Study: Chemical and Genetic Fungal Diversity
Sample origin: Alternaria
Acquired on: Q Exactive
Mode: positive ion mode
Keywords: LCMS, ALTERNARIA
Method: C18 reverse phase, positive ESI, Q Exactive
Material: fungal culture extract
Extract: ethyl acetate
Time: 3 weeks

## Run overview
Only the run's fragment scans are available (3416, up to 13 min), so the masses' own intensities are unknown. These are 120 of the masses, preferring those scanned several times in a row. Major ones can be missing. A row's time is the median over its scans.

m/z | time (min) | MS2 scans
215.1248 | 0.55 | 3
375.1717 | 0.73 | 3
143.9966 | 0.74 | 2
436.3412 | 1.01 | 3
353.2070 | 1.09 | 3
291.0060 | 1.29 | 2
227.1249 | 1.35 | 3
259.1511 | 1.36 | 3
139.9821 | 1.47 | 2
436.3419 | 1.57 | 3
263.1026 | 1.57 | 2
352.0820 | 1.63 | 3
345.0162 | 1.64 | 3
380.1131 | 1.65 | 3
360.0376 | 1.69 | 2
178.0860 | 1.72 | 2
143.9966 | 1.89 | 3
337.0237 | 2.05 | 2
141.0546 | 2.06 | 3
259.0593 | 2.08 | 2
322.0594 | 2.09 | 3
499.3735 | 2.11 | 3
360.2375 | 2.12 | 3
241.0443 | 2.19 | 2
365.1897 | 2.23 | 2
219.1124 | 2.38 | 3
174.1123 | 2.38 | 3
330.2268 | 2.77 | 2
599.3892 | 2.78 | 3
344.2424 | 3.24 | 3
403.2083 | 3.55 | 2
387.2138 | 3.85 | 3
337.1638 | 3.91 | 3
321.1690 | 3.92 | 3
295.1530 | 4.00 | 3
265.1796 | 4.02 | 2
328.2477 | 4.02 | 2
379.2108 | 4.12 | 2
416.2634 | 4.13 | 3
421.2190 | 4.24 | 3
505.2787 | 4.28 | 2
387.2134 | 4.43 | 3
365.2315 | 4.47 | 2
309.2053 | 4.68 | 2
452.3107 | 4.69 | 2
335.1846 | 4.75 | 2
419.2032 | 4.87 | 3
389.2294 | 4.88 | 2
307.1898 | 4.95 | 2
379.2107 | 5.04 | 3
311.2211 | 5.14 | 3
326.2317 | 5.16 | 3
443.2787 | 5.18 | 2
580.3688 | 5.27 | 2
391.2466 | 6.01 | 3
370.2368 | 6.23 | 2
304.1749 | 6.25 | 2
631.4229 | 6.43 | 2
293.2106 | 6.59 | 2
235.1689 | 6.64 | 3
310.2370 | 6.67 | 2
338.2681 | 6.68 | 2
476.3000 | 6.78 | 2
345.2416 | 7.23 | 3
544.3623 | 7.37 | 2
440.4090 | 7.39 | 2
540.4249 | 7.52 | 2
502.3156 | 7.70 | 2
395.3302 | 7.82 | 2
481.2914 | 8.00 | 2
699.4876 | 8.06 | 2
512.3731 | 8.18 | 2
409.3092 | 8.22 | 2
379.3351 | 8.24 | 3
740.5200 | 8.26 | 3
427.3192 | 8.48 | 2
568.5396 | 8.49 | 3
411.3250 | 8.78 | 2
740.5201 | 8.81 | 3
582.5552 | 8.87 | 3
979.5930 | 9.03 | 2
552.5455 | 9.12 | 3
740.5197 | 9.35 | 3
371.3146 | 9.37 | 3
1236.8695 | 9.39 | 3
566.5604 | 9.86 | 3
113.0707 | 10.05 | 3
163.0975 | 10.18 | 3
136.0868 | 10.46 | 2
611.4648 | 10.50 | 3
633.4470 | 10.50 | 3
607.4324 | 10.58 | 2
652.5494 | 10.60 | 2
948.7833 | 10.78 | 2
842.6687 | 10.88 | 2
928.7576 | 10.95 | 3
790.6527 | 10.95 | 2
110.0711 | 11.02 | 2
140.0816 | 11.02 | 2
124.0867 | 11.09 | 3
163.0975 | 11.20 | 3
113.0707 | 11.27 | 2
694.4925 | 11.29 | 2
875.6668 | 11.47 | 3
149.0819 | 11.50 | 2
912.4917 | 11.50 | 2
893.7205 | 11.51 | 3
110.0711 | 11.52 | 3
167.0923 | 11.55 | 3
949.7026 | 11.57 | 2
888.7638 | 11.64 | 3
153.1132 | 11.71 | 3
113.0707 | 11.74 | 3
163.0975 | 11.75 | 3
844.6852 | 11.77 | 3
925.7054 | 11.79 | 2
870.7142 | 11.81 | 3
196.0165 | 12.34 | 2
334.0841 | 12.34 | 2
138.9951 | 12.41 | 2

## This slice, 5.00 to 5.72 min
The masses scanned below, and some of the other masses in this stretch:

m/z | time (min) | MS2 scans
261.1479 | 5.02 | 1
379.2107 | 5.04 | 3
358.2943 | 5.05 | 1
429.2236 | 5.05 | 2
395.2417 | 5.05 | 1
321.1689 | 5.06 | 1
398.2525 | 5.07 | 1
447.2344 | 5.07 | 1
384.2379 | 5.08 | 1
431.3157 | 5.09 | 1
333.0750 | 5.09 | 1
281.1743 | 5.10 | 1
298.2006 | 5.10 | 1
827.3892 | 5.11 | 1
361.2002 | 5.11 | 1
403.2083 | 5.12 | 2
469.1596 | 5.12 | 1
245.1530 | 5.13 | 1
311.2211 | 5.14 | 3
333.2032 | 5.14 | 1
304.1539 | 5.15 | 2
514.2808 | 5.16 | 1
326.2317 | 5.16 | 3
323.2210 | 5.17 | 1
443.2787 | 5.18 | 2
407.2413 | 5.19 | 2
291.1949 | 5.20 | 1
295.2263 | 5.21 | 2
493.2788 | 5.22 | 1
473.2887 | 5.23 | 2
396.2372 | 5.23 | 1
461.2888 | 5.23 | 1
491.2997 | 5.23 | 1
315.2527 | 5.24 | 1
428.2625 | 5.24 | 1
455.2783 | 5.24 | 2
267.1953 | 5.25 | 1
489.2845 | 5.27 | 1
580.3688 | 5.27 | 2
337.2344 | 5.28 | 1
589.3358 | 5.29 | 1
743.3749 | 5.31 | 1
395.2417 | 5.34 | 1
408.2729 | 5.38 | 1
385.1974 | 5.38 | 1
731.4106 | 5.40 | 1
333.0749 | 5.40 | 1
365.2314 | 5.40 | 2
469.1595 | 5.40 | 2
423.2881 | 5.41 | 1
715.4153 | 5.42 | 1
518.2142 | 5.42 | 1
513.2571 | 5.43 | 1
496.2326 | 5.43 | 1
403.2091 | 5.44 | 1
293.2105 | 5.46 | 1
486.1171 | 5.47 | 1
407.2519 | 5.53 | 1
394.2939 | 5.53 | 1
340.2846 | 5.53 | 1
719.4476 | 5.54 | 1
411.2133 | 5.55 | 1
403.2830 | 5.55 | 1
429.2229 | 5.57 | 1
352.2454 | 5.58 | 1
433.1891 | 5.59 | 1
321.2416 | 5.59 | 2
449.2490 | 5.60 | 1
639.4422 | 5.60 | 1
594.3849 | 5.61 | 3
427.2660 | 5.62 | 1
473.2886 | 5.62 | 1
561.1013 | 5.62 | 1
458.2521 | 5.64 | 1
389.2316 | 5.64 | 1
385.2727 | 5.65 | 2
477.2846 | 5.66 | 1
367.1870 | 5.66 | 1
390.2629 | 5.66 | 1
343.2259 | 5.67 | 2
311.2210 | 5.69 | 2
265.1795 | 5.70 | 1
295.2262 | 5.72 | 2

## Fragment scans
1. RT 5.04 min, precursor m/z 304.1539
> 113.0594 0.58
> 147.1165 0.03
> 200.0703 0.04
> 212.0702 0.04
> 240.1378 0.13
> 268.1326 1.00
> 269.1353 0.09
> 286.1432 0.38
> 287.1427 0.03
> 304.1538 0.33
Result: Composition C17H22NO4+; not identified further. Estimated probability 1.00.
Fragment ions:
  113.0594 C6H9O2+
  240.1378 C16H18NO+ (loss of CH2O2 + H2O)
  268.1326 C17H18NO2+ (loss of 2 H2O)
  286.1432 C17H20NO3+ (loss of H2O)
  304.1538 C17H22NO4+ (precursor)

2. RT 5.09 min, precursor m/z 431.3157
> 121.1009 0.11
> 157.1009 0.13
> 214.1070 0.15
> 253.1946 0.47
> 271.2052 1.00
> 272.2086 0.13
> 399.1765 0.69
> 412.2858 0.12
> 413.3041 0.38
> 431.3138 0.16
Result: Ion C27H43O4+, likely [M+H]+ of C27H42O4; structure open. Estimated probability 0.96. Class: Steroids and steroid derivatives.
Fragment ions:
  157.1009 C12H13+
  253.1946 C19H25+
  271.2052 C19H27O+
  413.3041 C27H41O3+ (loss of H2O)
  431.3138 C27H43O4+ (precursor)

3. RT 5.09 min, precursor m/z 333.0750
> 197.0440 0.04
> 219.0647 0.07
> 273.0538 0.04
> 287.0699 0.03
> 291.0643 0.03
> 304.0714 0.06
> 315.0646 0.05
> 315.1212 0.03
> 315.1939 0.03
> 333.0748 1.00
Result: Composition C20H13O5+; not identified further.

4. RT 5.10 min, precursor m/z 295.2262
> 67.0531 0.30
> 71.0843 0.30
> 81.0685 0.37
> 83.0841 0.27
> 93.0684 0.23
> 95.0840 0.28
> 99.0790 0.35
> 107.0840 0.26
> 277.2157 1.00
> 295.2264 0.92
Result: Composition C18H31O3+; not identified further. Estimated probability 1.00.
Fragment ions:
  67.0531 C5H7+
  277.2157 C18H29O2+ (loss of H2O)
  295.2264 C18H31O3+ (precursor)

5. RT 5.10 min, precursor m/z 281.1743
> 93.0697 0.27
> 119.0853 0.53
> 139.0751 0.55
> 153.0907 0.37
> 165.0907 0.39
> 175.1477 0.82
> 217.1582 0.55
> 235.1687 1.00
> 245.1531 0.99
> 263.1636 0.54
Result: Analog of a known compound (C=CC1(C)CC(O)C2(CCC3C(C)(C(=O)O)CCCC3(C)C2=O)C1); mass difference -54.0470, -C4H6. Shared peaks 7, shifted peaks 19. Ion C16H25O4+, neutral C16H24O4. The scaffold is a hypothesis.
Fragment ions:
  93.0697 C7H9+
  119.0853 C9H11+
  139.0751 C8H11O2+
  153.0907 C9H13O2+
  165.0907 C10H13O2+
  175.1477 C13H19+
  217.1582 C15H21O+ (loss of CH2O2 + H2O)
  235.1687 C15H23O2+ (loss of CH2O2)
  245.1531 C16H21O2+ (loss of 2 H2O)
  263.1636 C16H23O3+ (loss of H2O)

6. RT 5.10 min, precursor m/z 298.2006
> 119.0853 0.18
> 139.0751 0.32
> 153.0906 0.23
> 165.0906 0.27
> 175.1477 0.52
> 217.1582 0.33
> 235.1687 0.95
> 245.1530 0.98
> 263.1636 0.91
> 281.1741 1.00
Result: Ion C16H28NO4+, likely [M+NH4]+ of C16H24O4; structure open. Estimated probability 0.99.
Fragment ions:
  119.0853 C9H11+
  139.0751 C8H11O2+
  153.0906 C9H13O2+
  165.0906 C10H13O2+
  175.1477 C13H19+
  217.1582 C15H21O+
  235.1687 C15H23O2+ (loss of CH5NO2)
  245.1530 C16H21O2+ (loss of 2 H2O + NH3)
  263.1636 C16H23O3+ (loss of H2O + NH3)
  281.1741 C16H25O4+ (loss of NH3)

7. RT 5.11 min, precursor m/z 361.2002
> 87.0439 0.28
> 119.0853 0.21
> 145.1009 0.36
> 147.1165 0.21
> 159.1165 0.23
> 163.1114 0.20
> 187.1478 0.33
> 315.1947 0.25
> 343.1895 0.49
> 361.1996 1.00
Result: Composition C21H29O5+; not identified further. Estimated probability 1.00.
Fragment ions:
  87.0439 C4H7O2+
  119.0853 C9H11+
  145.1009 C11H13+
  147.1165 C11H15+
  159.1165 C12H15+
  163.1114 C11H15O+
  187.1478 C14H19+
  315.1947 C20H27O3+ (loss of CH2O2)
  343.1895 C21H27O4+ (loss of H2O)
  361.1996 C21H29O5+ (precursor)

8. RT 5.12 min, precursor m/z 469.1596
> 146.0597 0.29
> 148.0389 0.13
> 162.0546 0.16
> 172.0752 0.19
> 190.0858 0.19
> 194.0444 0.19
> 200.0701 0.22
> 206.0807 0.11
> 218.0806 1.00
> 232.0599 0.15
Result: Ion C24H25N2O8+, likely [M+H]+ of C24H24N2O8; structure open. Estimated probability 0.76.
Fragment ions:
  146.0597 C9H8NO+
  148.0389 C8H6NO2+
  162.0546 C9H8NO2+
  172.0752 C11H10NO+
  190.0858 C11H12NO2+
  194.0444 C9H8NO4+
  200.0701 C12H10NO2+
  206.0807 C11H12NO3+
  218.0806 C12H12NO3+
  232.0599 C12H10NO4+

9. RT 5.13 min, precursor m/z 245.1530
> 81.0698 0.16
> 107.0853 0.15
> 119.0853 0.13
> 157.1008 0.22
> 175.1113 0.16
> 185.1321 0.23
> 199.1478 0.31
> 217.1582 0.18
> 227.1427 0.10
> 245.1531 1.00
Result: Elutes with scan 6, and the two masses fit one molecule, C16H24O4, as [M+NH4]+ there and [M+H-2H2O]+ here. That would make the ion C16H21O2+.
Fragment ions:
  81.0698 C6H9+
  107.0853 C8H11+
  119.0853 C9H11+
  157.1008 C12H13+ (loss of C4H8O2)
  175.1113 C12H15O+ (loss of C4H6O)
  185.1321 C14H17+ (loss of C2H4O2)
  199.1478 C15H19+ (loss of CH2O2)
  217.1582 C15H21O+ (loss of CO)
  227.1427 C16H19O+ (loss of H2O)
  245.1531 C16H21O2+ (precursor)

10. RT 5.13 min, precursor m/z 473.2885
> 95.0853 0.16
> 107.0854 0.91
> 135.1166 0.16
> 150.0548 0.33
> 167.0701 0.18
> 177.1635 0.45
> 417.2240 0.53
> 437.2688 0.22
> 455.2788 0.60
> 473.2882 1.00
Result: Composition C28H41O6+; not identified further. Estimated probability 1.00.
Fragment ions:
  95.0853 C7H11+
  107.0854 C8H11+
  135.1166 C10H15+
  167.0701 C9H11O3+
  177.1635 C13H21+
  437.2688 C28H37O4+ (loss of 2 H2O)
  455.2788 C28H39O5+ (loss of H2O)
  473.2882 C28H41O6+ (precursor)
Structure candidates for C28H40O6 [M+H]+, most likely first:
  Cochlioquinone b, CCC(C)C(=O)C(C)C1=CC(=O)C2=C(OC3(C)CCC4OC(C(C)(C)O)CCC4(C)C3C2)C1=O, p=0.13
  CC1=CC(C)CCC2OC(C3=C(O)C(=O)C=C4OC(O)(C=C43)C(C)CC(C)C1)C(C)C(O)C2C, p=0.05
  something else, p=0.82

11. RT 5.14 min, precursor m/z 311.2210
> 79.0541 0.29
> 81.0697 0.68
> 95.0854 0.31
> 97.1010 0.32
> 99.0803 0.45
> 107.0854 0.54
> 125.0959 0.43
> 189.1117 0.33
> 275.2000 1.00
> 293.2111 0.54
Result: Composition C18H31O4+; not identified further. Estimated probability 1.00. Class: Fatty Acyls.
Fragment ions:
  79.0541 C6H7+
  81.0697 C6H9+
  95.0854 C7H11+
  97.1010 C7H13+
  99.0803 C6H11O+
  107.0854 C8H11+
  125.0959 C8H13O+
  189.1117 C9H17O4+
  275.2000 C18H27O2+ (loss of 2 H2O)
  293.2111 C18H29O3+ (loss of H2O)

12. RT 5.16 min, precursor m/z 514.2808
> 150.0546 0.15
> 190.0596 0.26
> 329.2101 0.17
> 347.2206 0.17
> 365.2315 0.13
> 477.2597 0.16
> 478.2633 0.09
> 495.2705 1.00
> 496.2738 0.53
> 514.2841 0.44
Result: Best ion formula, uncertain: C29H40NO7+. This scan alone may not settle the call.

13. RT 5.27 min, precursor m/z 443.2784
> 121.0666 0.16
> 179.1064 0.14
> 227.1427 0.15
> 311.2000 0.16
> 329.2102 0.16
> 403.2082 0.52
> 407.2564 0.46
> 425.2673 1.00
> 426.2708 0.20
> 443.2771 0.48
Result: Ion C27H39O5+, likely [M+H]+ of C27H38O5; structure open. Estimated probability 0.80.
Fragment ions:
  179.1064 C11H15O2+
  227.1427 C16H19O+
  311.2000 C21H27O2+
  329.2102 C21H29O3+
  407.2564 C27H35O3+ (loss of 2 H2O)
  425.2673 C27H37O4+ (loss of H2O)
  443.2771 C27H39O5+ (precursor)
Structure candidates for C27H38O5 [M+H]+, most likely first:
  CC1CCC2(OC1)OC1CC3C4CC=C5CC(=O)CCC5(C)C4CC(=O)C3(C)C1(O)C2C, p=0.13
  something else, p=0.87

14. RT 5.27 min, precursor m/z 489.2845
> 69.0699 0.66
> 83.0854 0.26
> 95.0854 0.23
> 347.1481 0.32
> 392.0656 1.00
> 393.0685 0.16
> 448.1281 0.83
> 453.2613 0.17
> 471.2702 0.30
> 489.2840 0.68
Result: Best ion formula, uncertain: C28H41O7+. Estimated probability 0.56.
Fragment ions:
  69.0699 C5H9+
  83.0854 C6H11+
  95.0854 C7H11+
  347.1481 C19H23O6+
  453.2613 C28H37O5+ (loss of 2 H2O)
  489.2840 C28H41O7+ (precursor)

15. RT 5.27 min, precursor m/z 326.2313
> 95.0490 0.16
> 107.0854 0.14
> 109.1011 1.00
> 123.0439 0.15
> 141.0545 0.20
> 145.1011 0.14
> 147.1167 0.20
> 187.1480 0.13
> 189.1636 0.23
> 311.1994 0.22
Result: Best ion formula, uncertain: C18H32NO4+. Estimated probability 0.63.
Fragment ions:
  95.0490 C6H7O+
  107.0854 C8H11+
  109.1011 C8H13+
  123.0439 C7H7O2+
  141.0545 C7H9O3+
  145.1011 C11H13+
  147.1167 C11H15+
  189.1636 C14H21+

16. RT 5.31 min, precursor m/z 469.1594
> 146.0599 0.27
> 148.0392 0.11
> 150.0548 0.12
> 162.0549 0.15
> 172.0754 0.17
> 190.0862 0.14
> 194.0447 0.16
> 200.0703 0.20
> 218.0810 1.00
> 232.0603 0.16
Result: Ion C24H25N2O8+, likely [M+H]+ of C24H24N2O8; structure open. Estimated probability 0.75.
Fragment ions:
  146.0599 C9H8NO+
  148.0392 C8H6NO2+
  150.0548 C8H8NO2+
  162.0549 C9H8NO2+
  172.0754 C11H10NO+
  190.0862 C11H12NO2+
  194.0447 C9H8NO4+
  200.0703 C12H10NO2+
  218.0810 C12H12NO3+
  232.0603 C12H10NO4+

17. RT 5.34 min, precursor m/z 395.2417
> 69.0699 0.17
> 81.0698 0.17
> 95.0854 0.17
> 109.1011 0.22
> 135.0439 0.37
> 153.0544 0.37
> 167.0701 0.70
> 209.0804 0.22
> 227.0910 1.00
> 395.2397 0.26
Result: Best ion formula, uncertain: C22H35O6+. Estimated probability 0.63.
Fragment ions:
  69.0699 C5H9+
  81.0698 C6H9+
  95.0854 C7H11+
  109.1011 C8H13+
  135.0439 C8H7O2+
  153.0544 C8H9O3+
  167.0701 C9H11O3+
  209.0804 C11H13O4+
  227.0910 C11H15O5+
  395.2397 C22H35O6+ (precursor)

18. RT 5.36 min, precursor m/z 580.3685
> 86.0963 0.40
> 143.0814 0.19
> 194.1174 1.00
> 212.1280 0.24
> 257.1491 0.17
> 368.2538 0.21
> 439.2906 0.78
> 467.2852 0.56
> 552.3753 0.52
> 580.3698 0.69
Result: Likely destruxin B2, CC(C)CC1OC(=O)CCNC(=O)C(C)N(C)C(=O)C(C(C)C)N(C)C(=O)C(C(C)C)NC(=O)C2CCCN2C1=O or a close isomer (C29H49N5O7, [M+H]+). Estimated probability 0.78. Class: Peptidomimetics.
Fragment ions:
  86.0963 C5H12N+
  143.0814 C6H11N2O2+
  194.1174 C11H16NO2+
  212.1280 C11H18NO3+
  257.1491 C12H21N2O4+
  368.2538 C19H34N3O4+
  439.2906 C22H39N4O5+
  467.2852 C23H39N4O6+
  552.3753 C28H50N5O6+ (loss of CO)
  580.3698 C29H50N5O7+ (precursor)

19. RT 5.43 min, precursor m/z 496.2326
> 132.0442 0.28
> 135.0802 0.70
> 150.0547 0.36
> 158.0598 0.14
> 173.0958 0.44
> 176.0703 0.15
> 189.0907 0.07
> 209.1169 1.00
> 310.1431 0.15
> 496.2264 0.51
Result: Ranked ion formulas (unconfirmed): C28H34NO7+, score 0.65. Under C28H34NO7+: assigned ions: 310.1431 C19H20NO3+, 209.1169 C12H17O3+, 189.0907 C12H13O2+, 176.0703 C10H10NO2+, 173.0958 C12H13O+, 158.0598 C10H8NO+, 150.0547 C8H8NO2+, 135.0802 C9H11O+, 132.0442 C8H6NO+.

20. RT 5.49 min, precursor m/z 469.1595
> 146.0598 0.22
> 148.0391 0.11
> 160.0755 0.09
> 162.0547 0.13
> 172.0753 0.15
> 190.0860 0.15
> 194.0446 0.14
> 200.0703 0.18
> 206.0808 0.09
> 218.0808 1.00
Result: Ion C24H25N2O8+, likely [M+H]+ of C24H24N2O8; structure open. Estimated probability 0.76.
Fragment ions:
  146.0598 C9H8NO+
  148.0391 C8H6NO2+
  160.0755 C10H10NO+
  162.0547 C9H8NO2+
  172.0753 C11H10NO+
  190.0860 C11H12NO2+
  194.0446 C9H8NO4+
  200.0703 C12H10NO2+
  206.0808 C11H12NO3+
  218.0808 C12H12NO3+

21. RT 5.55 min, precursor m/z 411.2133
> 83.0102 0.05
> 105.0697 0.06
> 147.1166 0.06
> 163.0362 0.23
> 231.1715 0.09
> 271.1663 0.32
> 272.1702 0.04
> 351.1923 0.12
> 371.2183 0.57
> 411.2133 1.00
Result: Ion C23H32NaO5+, likely [M+Na]+ of C23H32O5; structure open. Estimated probability 0.90.
Fragment ions:
  83.0102 C2H4NaO2+
  105.0697 C8H9+
  147.1166 C11H15+
  163.0362 C7H8NaO3+
  231.1715 C14H24NaO+
  271.1663 C16H24NaO2+
  351.1923 C21H28NaO3+ (loss of C2H4O2)
  411.2133 C23H32NaO5+ (precursor)

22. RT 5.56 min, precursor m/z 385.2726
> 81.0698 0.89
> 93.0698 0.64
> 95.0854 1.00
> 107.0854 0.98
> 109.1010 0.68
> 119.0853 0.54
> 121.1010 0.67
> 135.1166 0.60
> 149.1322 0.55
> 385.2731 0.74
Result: Composition C25H37O3+; not identified further. Estimated probability 1.00.
Fragment ions:
  81.0698 C6H9+
  93.0698 C7H9+
  95.0854 C7H11+
  107.0854 C8H11+
  109.1010 C8H13+
  119.0853 C9H11+
  135.1166 C10H15+
  149.1322 C11H17+
  385.2731 C25H37O3+ (precursor)

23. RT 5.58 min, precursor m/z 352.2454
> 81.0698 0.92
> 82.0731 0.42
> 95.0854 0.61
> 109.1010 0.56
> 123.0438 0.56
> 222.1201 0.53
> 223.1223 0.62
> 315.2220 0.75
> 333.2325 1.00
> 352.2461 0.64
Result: Best ion formula, uncertain: C20H34NO4+.

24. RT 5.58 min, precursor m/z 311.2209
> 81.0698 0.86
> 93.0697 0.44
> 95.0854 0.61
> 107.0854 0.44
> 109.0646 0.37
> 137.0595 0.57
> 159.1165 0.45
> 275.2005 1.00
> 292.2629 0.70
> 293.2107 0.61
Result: Composition C18H31O4+; not identified further. Estimated probability 1.00.
Fragment ions:
  81.0698 C6H9+
  93.0697 C7H9+
  95.0854 C7H11+
  107.0854 C8H11+
  109.0646 C7H9O+
  137.0595 C8H9O2+
  159.1165 C12H15+
  275.2005 C18H27O2+ (loss of 2 H2O)
  293.2107 C18H29O3+ (loss of H2O)

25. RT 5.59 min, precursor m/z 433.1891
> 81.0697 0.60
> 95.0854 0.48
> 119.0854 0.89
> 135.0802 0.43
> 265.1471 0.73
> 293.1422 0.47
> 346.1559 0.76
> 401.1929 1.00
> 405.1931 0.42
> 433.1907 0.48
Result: Low-mass fragments fit 135.0802 C9H11O+, 119.0854 C9H11+, 95.0854 C7H11+, 81.0697 C6H9+.

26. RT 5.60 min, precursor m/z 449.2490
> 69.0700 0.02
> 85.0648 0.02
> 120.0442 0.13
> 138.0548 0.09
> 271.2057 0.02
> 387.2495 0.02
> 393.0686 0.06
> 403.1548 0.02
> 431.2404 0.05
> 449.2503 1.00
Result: Low-mass fragments fit 138.0548 C7H8NO2+, 85.0648 C5H9O+, 69.0700 C5H9+.

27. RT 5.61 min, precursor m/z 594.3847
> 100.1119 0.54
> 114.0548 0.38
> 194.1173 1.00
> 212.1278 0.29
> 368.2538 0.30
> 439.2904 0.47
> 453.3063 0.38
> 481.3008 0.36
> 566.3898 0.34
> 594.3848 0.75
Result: Composition C30H52N5O7+; not identified further. Estimated probability 1.00.
Fragment ions:
  100.1119 C6H14N+
  114.0548 C5H8NO2+
  194.1173 C11H16NO2+
  212.1278 C11H18NO3+
  368.2538 C19H34N3O4+
  439.2904 C22H39N4O5+
  453.3063 C23H41N4O5+
  481.3008 C24H41N4O6+
  566.3898 C29H52N5O6+ (loss of CO)
  594.3848 C30H52N5O7+ (precursor)

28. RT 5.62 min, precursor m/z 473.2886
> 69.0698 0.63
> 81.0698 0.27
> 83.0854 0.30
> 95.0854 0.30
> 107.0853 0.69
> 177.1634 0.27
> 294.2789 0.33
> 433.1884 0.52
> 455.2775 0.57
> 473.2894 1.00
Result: Composition C28H41O6+; not identified further. Estimated probability 1.00.
Fragment ions:
  69.0698 C5H9+
  81.0698 C6H9+
  83.0854 C6H11+
  95.0854 C7H11+
  107.0853 C8H11+
  177.1634 C13H21+
  455.2775 C28H39O5+ (loss of H2O)
  473.2894 C28H41O6+ (precursor)

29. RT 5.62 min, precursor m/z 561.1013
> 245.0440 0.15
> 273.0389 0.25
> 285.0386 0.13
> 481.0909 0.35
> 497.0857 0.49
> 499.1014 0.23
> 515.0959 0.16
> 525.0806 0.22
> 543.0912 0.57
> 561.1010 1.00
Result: Composition C29H21O12+; not identified further. Estimated probability 0.99.
Fragment ions:
  245.0440 C13H9O5+
  273.0389 C14H9O6+
  285.0386 C15H9O6+
  481.0909 C28H17O8+ (loss of CH4O4)
  497.0857 C28H17O9+ (loss of CH2O2 + H2O)
  499.1014 C28H19O9+ (loss of CH2O3)
  515.0959 C28H19O10+ (loss of CH2O2)
  525.0806 C29H17O10+ (loss of 2 H2O)
  543.0912 C29H19O11+ (loss of H2O)
  561.1010 C29H21O12+ (precursor)

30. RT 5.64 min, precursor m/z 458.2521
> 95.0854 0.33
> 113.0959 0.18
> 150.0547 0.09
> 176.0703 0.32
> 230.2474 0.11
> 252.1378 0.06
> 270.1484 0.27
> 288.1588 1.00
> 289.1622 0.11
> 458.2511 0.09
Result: Composition C26H36NO6+; not identified further. Estimated probability 0.94.
Fragment ions:
  95.0854 C7H11+
  113.0959 C7H13O+
  150.0547 C8H8NO2+
  176.0703 C10H10NO2+
  252.1378 C17H18NO+
  270.1484 C17H20NO2+
  288.1588 C17H22NO3+
  458.2511 C26H36NO6+ (precursor)

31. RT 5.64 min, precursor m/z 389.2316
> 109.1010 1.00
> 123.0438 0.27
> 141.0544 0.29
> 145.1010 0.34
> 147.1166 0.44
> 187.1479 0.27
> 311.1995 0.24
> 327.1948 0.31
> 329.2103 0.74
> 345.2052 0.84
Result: Composition C23H33O5+; not identified further. Estimated probability 1.00. Class: Prenol lipids.
Fragment ions:
  109.1010 C8H13+
  123.0438 C7H7O2+
  141.0544 C7H9O3+
  145.1010 C11H13+
  147.1166 C11H15+
  187.1479 C14H19+
  311.1995 C21H27O2+ (loss of C2H6O3)
  327.1948 C21H27O3+ (loss of C2H6O2)
  329.2103 C21H29O3+ (loss of C2H4O2)
  345.2052 C21H29O4+ (loss of C2H4O)

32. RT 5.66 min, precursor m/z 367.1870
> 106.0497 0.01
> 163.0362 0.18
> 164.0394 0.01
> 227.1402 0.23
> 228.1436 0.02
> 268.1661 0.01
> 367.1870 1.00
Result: Ion C21H28NaO4+, likely [M+Na]+ of C21H28O4; structure open. Estimated probability 0.90.
Fragment ions:
  163.0362 C7H8NaO3+
  227.1402 C14H20NaO+
  367.1870 C21H28NaO4+ (precursor)
Structure candidates for C21H28O4 [M+Na]+, most likely first:
  CC1CC(=O)C2=C(O1)OC1(C)CCC3C(C)(C)C=CC(=O)C3(C)C1C2, p=0.16
  CC1CC2=C(CC3C(C)(CCC4C(C)(C)C=CC(=O)C43C)O2)C(=O)O1, p=0.09
  CC(C=O)=CCCC(C)C1=CCC2(C)OC3=C(CC12)C(=O)CCC3O, p=0.05
  something else, p=0.70

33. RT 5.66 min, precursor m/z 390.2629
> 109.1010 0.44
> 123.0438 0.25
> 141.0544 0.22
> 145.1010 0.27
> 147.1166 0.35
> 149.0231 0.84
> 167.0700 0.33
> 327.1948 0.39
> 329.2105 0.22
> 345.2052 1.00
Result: Composition C23H36NO4+; not identified further. Estimated probability 0.99.
Fragment ions:
  109.1010 C8H13+
  123.0438 C7H7O2+
  141.0544 C7H9O3+
  145.1010 C11H13+
  147.1166 C11H15+
  149.0231 C8H5O3+
  167.0700 C9H11O3+
  327.1948 C21H27O3+
  329.2105 C21H29O3+ (loss of C2H7NO)
  345.2052 C21H29O4+ (loss of C2H7N)

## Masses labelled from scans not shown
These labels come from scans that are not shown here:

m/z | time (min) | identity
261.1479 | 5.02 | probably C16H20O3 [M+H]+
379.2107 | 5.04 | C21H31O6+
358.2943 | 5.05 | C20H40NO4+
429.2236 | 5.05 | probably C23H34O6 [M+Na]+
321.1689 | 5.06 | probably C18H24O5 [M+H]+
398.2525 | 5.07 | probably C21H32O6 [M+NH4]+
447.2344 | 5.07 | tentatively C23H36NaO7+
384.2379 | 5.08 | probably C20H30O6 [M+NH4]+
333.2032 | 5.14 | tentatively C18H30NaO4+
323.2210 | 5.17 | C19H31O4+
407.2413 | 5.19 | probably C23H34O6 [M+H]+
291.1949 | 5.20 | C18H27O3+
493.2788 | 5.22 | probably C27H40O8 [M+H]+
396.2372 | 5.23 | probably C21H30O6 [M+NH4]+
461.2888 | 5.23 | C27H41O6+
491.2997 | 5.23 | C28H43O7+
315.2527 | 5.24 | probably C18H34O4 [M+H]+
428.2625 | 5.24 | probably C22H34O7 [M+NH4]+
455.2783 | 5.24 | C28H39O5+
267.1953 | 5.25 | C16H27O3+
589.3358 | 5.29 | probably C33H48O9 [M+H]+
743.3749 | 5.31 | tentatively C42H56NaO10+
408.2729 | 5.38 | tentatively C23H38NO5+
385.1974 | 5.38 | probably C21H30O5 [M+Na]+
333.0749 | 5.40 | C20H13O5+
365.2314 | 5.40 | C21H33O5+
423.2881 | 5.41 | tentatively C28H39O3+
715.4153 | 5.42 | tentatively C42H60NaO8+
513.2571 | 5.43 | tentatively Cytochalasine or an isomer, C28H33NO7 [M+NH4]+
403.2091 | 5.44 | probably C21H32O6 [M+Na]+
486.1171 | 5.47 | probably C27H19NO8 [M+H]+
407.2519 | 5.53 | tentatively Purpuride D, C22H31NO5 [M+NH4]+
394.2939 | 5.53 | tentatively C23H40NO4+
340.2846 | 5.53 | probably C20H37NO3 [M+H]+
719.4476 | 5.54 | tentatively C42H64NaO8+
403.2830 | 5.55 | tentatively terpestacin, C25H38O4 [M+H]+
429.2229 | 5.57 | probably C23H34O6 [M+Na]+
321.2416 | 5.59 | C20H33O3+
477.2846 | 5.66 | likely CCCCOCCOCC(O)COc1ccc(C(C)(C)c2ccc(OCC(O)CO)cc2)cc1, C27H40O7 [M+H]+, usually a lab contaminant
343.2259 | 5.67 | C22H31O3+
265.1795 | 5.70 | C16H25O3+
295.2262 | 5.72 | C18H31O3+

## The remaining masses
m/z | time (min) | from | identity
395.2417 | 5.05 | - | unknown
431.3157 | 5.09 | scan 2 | probably C27H42O4 [M+H]+
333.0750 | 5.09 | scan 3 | probably C20H13O5+
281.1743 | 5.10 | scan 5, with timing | probably [M+H]+ of the molecule that gives 298.2006 (C16H24O4)
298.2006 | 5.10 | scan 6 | probably C16H24O4 [M+NH4]+
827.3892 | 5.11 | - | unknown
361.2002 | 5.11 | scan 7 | C21H29O5+
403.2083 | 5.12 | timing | probably [M+Na]+ of the molecule that gives 398.2525 (C21H32O6)
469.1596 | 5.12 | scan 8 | probably C24H24N2O8 [M+H]+
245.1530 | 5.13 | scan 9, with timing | probably [M+H-2H2O]+ of the molecule that gives 298.2006 (C16H24O4)
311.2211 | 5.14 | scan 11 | C18H31O4+
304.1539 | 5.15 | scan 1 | C17H22NO4+
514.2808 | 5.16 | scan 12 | tentatively C29H40NO7+
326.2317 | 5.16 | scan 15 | tentatively C18H32NO4+
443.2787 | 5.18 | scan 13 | probably C27H38O5 [M+H]+
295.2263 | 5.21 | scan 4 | C18H31O3+
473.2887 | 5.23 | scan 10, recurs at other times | C28H41O6+ (perhaps background, or a peak's tail)
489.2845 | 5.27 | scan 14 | tentatively C28H41O7+
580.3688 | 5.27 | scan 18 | likely destruxin B2 or an isomer, C29H49N5O7 [M+H]+
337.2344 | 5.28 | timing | probably [M+Na]+ of the molecule that gives 315.2527 (C18H34O4)
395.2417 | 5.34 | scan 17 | tentatively C22H35O6+
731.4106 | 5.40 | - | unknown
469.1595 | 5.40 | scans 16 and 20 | probably C24H24N2O8 [M+H]+
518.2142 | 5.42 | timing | probably [M+Na]+ of the molecule that gives 513.2571 (tentatively Cytochalasine or an isomer)
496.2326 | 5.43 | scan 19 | unknown
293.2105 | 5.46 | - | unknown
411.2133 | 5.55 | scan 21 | probably C23H32O5 [M+Na]+
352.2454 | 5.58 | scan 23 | tentatively C20H34NO4+
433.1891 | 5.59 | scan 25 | unknown
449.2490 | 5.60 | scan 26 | unknown
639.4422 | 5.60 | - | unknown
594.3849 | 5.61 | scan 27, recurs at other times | C30H52N5O7+ (perhaps background, or a peak's tail)
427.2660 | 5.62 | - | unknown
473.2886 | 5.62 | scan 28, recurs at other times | C28H41O6+ (perhaps background, or a peak's tail)
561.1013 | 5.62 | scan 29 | C29H21O12+
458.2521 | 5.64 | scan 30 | C26H36NO6+
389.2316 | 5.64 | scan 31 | C23H33O5+
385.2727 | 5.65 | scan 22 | C25H37O3+
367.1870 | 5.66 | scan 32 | probably C21H28O4 [M+Na]+
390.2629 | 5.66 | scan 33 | C23H36NO4+
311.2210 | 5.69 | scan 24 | C18H31O4+

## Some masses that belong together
- At 5.07 min, 2 masses probably come from one molecule, C21H32O6: 398.2525 [M+NH4]+ and 403.2083 [M+Na]+.
- At 5.10 min, 3 masses probably come from one molecule, C16H24O4: 298.2006 [M+NH4]+, 281.1743 [M+H]+ and 245.1530 [M+H-2H2O]+.
- At 5.24 min, 2 masses probably come from one molecule, C18H34O4: 315.2527 [M+H]+ and 337.2344 [M+Na]+.
- At 5.43 min, 2 masses probably come from one molecule, tentatively Cytochalasine or an isomer (C28H33NO7): 513.2571 [M+NH4]+ and 518.2142 [M+Na]+.